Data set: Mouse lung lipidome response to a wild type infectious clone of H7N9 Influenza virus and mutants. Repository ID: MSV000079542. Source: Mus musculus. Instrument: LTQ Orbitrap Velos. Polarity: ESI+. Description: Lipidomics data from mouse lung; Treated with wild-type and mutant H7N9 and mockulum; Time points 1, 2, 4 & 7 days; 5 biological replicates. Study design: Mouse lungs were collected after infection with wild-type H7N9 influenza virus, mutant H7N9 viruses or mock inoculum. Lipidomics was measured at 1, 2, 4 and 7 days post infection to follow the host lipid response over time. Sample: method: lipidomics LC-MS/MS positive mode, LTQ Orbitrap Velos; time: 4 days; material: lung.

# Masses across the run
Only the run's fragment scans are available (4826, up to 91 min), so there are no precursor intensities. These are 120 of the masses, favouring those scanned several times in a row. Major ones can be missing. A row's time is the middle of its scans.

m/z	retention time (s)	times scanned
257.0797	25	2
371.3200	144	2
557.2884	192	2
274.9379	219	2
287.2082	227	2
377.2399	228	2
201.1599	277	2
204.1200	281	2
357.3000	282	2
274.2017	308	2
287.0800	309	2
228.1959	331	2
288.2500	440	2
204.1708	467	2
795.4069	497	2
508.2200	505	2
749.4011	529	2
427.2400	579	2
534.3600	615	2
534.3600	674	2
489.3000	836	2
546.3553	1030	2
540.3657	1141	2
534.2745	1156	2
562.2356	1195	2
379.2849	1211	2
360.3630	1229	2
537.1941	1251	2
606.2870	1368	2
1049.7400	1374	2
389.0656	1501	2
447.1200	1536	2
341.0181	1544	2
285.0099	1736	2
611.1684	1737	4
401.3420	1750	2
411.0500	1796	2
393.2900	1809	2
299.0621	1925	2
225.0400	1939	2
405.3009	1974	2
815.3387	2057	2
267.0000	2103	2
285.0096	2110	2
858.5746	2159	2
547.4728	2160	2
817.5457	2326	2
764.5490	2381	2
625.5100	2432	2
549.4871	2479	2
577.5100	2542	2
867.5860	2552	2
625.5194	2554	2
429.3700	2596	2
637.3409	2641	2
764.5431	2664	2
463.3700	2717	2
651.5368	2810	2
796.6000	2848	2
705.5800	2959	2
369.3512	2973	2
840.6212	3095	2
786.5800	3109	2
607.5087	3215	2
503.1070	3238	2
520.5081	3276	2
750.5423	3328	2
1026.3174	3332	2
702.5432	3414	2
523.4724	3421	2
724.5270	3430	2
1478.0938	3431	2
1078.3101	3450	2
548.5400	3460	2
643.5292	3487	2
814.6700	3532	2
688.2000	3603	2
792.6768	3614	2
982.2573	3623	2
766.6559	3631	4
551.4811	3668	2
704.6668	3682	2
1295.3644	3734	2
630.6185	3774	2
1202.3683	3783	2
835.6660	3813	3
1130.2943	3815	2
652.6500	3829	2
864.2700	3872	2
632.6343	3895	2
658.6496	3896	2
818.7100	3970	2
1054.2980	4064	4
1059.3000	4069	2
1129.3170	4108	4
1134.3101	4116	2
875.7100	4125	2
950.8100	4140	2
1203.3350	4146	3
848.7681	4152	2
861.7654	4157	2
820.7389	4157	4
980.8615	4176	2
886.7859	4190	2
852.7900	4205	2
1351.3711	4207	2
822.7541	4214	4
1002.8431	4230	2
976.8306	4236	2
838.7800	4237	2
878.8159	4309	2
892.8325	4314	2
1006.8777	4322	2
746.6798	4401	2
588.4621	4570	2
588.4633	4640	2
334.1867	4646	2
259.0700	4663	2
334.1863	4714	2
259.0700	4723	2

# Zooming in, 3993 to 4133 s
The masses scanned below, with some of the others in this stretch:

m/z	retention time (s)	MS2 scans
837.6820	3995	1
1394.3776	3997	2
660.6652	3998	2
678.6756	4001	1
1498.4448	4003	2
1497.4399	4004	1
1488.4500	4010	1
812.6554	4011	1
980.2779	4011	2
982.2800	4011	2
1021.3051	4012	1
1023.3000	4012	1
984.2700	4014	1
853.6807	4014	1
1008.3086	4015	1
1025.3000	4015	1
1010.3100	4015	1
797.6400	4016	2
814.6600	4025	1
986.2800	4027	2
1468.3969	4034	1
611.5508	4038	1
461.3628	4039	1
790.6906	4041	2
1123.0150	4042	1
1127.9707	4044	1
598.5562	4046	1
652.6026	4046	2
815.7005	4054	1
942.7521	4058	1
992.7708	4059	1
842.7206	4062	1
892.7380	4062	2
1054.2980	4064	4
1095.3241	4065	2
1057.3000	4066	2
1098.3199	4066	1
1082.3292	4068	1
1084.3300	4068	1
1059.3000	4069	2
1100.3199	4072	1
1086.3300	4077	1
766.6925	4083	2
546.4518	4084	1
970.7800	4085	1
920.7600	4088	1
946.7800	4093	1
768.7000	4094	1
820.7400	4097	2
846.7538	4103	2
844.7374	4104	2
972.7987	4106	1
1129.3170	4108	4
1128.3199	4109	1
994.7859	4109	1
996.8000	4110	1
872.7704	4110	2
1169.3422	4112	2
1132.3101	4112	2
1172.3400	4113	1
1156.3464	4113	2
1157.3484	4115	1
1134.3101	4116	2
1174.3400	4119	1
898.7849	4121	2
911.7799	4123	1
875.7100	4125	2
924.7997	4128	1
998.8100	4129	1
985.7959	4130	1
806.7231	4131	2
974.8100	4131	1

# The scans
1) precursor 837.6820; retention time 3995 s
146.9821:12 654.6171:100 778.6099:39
Probably SM 42:1;O2, C47H95N2O6P, as [M+Na]+. (p = 0.83).
Annotated peaks: 146.9821 C2H5NaO4P+; 778.6099 C44H86NNaO6P+ loss of C3H9N

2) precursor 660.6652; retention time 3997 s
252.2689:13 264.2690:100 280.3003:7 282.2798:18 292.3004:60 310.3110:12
Level 3: Cer 44:1;O2 | C44H87NO3 | [M+H-H2O]+.
Annotated peaks: 252.2689 C17H34N+; 264.2690 C18H34N+; 280.3003 C19H38N+; 282.2798 C18H36NO+; 292.3004 C20H38N+; 310.3110 C20H40NO+

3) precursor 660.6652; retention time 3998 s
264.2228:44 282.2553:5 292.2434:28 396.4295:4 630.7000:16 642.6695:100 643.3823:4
Composition C44H86NO2+; not identified further. This scan alone may not settle the call. Some main peaks are unassigned, so the spectrum may be mixed.

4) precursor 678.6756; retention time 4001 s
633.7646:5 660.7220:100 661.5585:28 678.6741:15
Likely inorganic or metal-containing ion. (p = 0.65)

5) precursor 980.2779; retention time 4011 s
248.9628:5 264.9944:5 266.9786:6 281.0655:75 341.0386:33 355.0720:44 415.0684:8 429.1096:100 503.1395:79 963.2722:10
Likely siloxane background ion. This scan alone may not settle the call. (p = 0.93)

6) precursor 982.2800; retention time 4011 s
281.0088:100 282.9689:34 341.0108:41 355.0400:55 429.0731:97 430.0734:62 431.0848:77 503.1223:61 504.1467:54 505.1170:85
Likely siloxane background ion. This scan alone may not settle the call. (p = 0.93)

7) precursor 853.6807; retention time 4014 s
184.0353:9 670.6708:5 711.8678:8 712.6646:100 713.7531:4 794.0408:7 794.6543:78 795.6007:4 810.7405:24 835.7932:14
Tentative composition C49H94N2O7P+. (p = 0.52).
Annotated peaks: 670.6708 C42H88NO4+; 794.6543 C48H91O6P+•; 795.6007 C45H84N2O7P+ loss of C4H10

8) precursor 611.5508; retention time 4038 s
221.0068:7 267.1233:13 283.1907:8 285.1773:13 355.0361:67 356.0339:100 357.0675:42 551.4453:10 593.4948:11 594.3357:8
Likely siloxane background ion. This scan alone may not settle the call. (p = 0.93)

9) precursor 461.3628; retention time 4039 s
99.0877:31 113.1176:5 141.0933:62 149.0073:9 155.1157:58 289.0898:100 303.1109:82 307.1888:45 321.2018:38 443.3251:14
Composition C29H49O4+; not identified further. This scan alone may not settle the call. Some main peaks are unassigned, so the spectrum may be mixed.

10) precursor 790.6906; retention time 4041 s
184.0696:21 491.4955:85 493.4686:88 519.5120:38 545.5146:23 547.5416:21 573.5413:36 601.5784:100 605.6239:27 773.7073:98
Tentative composition C49H92NO6+.

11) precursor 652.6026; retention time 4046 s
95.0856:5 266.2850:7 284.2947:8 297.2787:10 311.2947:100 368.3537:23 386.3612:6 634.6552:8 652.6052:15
Tentative composition C44H78NO2+. (p = 0.66).
Annotated peaks: 95.0856 C7H11+; 266.2850 C18H36N+; 284.2947 C18H38NO+; 297.2787 C19H37O2+; 311.2947 C20H39O2+; 368.3537 C23H46NO2+; 652.6052 C44H78NO2+ precursor

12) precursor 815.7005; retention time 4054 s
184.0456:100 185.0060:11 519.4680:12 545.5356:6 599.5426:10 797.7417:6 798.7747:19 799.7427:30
Tentative composition C47H96N2O6P+. Some main peaks are unassigned, so the spectrum may be mixed.

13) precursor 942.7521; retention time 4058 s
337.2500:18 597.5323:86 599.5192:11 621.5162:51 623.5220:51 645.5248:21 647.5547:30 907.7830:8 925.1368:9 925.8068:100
Composition C61H100NO6+; not identified further. (p = 0.95). Likely class: Glycerolipids. This scan alone may not settle the call.
Annotated peaks: 599.5192 C43H67O+; 623.5220 C45H67O+; 645.5248 C44H69O3+; 647.5547 C48H71+

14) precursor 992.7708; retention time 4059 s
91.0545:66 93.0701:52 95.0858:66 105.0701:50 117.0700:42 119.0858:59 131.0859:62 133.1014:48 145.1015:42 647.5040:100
Lipid: TG 62:14 (C65H98O6, [M+NH4]+).
Annotated peaks: 91.0545 C7H7+; 93.0701 C7H9+; 95.0858 C7H11+; 105.0701 C8H9+; 117.0700 C9H9+; 119.0858 C9H11+; 131.0859 C10H11+; 133.1014 C10H13+; 145.1015 C11H13+; 647.5040 C43H67O4+

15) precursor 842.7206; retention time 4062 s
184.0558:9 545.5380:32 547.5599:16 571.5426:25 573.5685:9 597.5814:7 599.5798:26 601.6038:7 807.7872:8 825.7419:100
Tentative composition C53H96NO6+. This scan alone may not settle the call. Some main peaks are unassigned, so the spectrum may be mixed.

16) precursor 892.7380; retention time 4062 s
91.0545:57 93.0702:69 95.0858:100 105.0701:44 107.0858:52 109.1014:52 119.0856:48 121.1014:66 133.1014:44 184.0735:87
Low-mass fragments fit 133.1014 C10H13+, 121.1014 C9H13+, 119.0856 C9H11+, 109.1014 C8H13+, 107.0858 C8H11+, 105.0701 C8H9+, 95.0858 C7H11+, 93.0702 C7H9+, 91.0545 C7H7+. Often a marker: 91.0545 (benzyl or tropylium); isomers are possible.

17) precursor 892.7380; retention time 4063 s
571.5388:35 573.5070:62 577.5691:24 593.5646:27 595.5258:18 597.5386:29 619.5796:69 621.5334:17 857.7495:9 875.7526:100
Tentative composition C57H98NO6+. (p = 0.80). Likely class: Glycerolipids.
Annotated peaks: 573.5070 C34H69O6+; 577.5691 C42H73+; 593.5646 C42H73O+; 597.5386 C44H69+; 619.5796 C44H75O+; 621.5334 C38H71NO5+•

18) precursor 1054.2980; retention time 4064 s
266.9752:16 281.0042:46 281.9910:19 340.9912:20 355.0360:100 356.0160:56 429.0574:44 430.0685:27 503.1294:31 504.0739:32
Likely siloxane background ion. This scan alone may not settle the call. (p = 0.93)

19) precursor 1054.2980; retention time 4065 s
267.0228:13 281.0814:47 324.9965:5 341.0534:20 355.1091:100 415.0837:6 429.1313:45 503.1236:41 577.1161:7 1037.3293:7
Likely siloxane background ion. This scan alone may not settle the call. (p = 0.93)

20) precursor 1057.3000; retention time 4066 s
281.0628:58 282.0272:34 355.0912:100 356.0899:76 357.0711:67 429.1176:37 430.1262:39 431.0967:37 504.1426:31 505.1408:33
Likely siloxane background ion. This scan alone may not settle the call. (p = 0.93)

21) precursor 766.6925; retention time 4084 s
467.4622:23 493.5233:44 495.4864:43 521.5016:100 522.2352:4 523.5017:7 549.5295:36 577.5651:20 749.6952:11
Composition C47H92NO6+; not identified further. This scan alone may not settle the call.

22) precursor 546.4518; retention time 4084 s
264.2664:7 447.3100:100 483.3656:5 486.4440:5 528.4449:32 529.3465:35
Tentative composition C34H60NO4+. This scan alone may not settle the call. Some main peaks are unassigned, so the spectrum may be mixed.

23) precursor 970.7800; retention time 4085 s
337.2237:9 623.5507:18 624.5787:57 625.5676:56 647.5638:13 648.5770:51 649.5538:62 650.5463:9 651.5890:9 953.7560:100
Tentative composition C63H104NO6+. This scan alone may not settle the call.

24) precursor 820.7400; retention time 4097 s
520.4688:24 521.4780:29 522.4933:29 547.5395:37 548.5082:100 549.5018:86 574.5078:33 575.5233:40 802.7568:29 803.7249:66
Tentative composition C51H98NO6+.

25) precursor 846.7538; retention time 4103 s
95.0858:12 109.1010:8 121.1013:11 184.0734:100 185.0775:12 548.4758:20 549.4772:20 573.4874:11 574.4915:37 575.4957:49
Low-mass fragments fit 121.1013 C9H13+, 109.1010 C8H13+, 95.0858 C7H11+.

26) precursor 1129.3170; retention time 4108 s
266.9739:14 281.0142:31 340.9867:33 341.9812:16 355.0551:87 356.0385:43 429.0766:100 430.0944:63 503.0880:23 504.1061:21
Likely siloxane background ion. This scan alone may not settle the call. (p = 0.93)

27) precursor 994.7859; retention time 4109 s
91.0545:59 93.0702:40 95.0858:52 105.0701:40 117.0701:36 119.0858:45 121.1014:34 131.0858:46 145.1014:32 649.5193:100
triacylglycerol; TG 62:13; C65H100O6; [M+NH4]+.
Annotated peaks: 91.0545 C7H7+; 93.0702 C7H9+; 95.0858 C7H11+; 105.0701 C8H9+; 117.0701 C9H9+; 119.0858 C9H11+; 121.1014 C9H13+; 131.0858 C10H11+; 145.1014 C11H13+; 649.5193 C43H69O4+

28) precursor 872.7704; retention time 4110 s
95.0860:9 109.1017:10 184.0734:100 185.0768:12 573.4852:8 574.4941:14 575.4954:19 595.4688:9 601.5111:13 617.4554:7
Low-mass fragments fit 109.1017 C8H13+, 95.0860 C7H11+.

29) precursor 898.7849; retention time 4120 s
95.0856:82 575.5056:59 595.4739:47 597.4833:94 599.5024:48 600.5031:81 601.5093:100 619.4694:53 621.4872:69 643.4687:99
Composition C57H104NO6+; not identified further.

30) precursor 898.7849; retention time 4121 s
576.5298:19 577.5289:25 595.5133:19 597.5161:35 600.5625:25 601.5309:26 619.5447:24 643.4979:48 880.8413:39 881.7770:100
Tentative composition C57H104NO6+.

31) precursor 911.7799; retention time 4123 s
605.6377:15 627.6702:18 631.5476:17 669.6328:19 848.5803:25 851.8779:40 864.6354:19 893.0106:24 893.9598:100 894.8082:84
Tentative composition C57H103N2O6+. This ion alone may not settle the call.

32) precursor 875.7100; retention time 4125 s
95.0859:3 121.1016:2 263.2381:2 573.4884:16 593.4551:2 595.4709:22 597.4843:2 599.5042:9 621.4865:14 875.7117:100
Tentative composition C55H96NaO6+.
Annotated peaks: 95.0859 C7H11+; 121.1016 C9H13+; 263.2381 C18H31O+; 597.4843 C37H66NaO4+; 875.7117 C55H96NaO6+ precursor

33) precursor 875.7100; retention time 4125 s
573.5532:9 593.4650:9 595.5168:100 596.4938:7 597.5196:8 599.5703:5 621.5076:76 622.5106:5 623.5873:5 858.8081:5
Composition C55H96NaO6+; not identified further. This scan alone may not settle the call.

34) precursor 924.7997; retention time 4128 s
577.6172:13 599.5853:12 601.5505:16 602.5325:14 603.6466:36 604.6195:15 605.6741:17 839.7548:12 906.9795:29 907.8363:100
Tentative composition C59H106NO6+.

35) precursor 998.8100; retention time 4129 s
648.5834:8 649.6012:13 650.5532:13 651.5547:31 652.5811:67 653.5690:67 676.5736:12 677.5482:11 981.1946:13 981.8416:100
Tentative composition C65H106NO6+. What was isolated is the M+2 isotope of that ion. (p = 0.79)

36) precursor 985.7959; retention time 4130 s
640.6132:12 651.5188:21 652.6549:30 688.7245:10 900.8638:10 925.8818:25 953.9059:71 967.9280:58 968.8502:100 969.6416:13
Tentative composition C63H105N2O6+. This ion alone may not settle the call.

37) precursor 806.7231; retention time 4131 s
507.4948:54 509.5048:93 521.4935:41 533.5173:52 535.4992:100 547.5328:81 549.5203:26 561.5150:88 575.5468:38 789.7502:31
Tentative composition C50H96NO6+. (p = 0.80).
Annotated peaks: 521.4935 C34H65O3+; 561.5150 C36H67NO3+•

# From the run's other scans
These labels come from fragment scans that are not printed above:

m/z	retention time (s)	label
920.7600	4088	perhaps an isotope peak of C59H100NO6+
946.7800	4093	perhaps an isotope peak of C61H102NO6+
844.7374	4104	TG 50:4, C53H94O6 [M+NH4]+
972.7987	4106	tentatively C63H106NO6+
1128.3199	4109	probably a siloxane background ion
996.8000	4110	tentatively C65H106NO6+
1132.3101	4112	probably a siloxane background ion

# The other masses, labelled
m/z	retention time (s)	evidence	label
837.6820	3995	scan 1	likely SM 42:1;O2, C47H95N2O6P [M+Na]+
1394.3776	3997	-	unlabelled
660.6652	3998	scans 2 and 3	Cer 44:1;O2, C44H87NO3 [M+H-H2O]+
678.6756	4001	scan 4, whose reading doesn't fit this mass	unlabelled
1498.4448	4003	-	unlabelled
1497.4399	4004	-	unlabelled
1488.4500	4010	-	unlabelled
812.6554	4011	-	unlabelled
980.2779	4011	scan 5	probably a siloxane background ion
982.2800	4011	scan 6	probably a siloxane background ion
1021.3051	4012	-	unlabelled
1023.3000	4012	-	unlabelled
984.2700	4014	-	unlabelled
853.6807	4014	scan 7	tentatively C49H94N2O7P+
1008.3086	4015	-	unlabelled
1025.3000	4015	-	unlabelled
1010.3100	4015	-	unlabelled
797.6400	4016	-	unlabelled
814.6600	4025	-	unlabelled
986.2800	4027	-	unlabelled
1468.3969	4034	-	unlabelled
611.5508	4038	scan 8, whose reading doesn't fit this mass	unlabelled
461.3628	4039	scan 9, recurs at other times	probably C29H49O4+ (the spectrum may be mixed) (perhaps background, or a peak's tail)
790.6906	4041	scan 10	tentatively C49H92NO6+
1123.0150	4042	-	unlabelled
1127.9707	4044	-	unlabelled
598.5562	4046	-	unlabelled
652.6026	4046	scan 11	tentatively C44H78NO2+
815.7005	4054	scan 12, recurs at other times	tentatively C47H96N2O6P+ (the spectrum may be mixed) (perhaps background, or a peak's tail)
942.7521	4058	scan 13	probably C61H100NO6+
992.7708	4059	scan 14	TG 62:14, C65H98O6 [M+NH4]+
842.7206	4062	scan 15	tentatively C53H96NO6+ (the spectrum may be mixed)
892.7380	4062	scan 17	tentatively C57H98NO6+
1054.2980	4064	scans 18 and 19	probably a siloxane background ion
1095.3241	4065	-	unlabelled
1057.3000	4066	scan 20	probably a siloxane background ion
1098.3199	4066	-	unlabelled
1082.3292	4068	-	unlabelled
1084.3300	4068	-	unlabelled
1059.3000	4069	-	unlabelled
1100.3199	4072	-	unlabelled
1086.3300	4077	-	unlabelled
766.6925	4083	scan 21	probably C47H92NO6+
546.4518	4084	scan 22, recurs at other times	tentatively C34H60NO4+ (the spectrum may be mixed) (perhaps background, or a peak's tail)
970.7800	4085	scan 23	tentatively C63H104NO6+
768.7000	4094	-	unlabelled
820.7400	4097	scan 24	tentatively C51H98NO6+
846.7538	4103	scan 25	unlabelled
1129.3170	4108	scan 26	probably a siloxane background ion
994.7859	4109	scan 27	TG 62:13, C65H100O6 [M+NH4]+
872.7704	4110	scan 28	unlabelled
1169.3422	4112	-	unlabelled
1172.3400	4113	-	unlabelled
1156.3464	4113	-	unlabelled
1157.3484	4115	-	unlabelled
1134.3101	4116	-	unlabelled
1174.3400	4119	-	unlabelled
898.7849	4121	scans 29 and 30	probably C57H104NO6+
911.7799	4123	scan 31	tentatively C57H103N2O6+
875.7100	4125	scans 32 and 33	tentatively C55H96NaO6+
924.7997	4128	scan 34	tentatively C59H106NO6+
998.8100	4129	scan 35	perhaps an isotope peak of C65H106NO6+
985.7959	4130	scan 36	tentatively C63H105N2O6+
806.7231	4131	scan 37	tentatively C50H96NO6+
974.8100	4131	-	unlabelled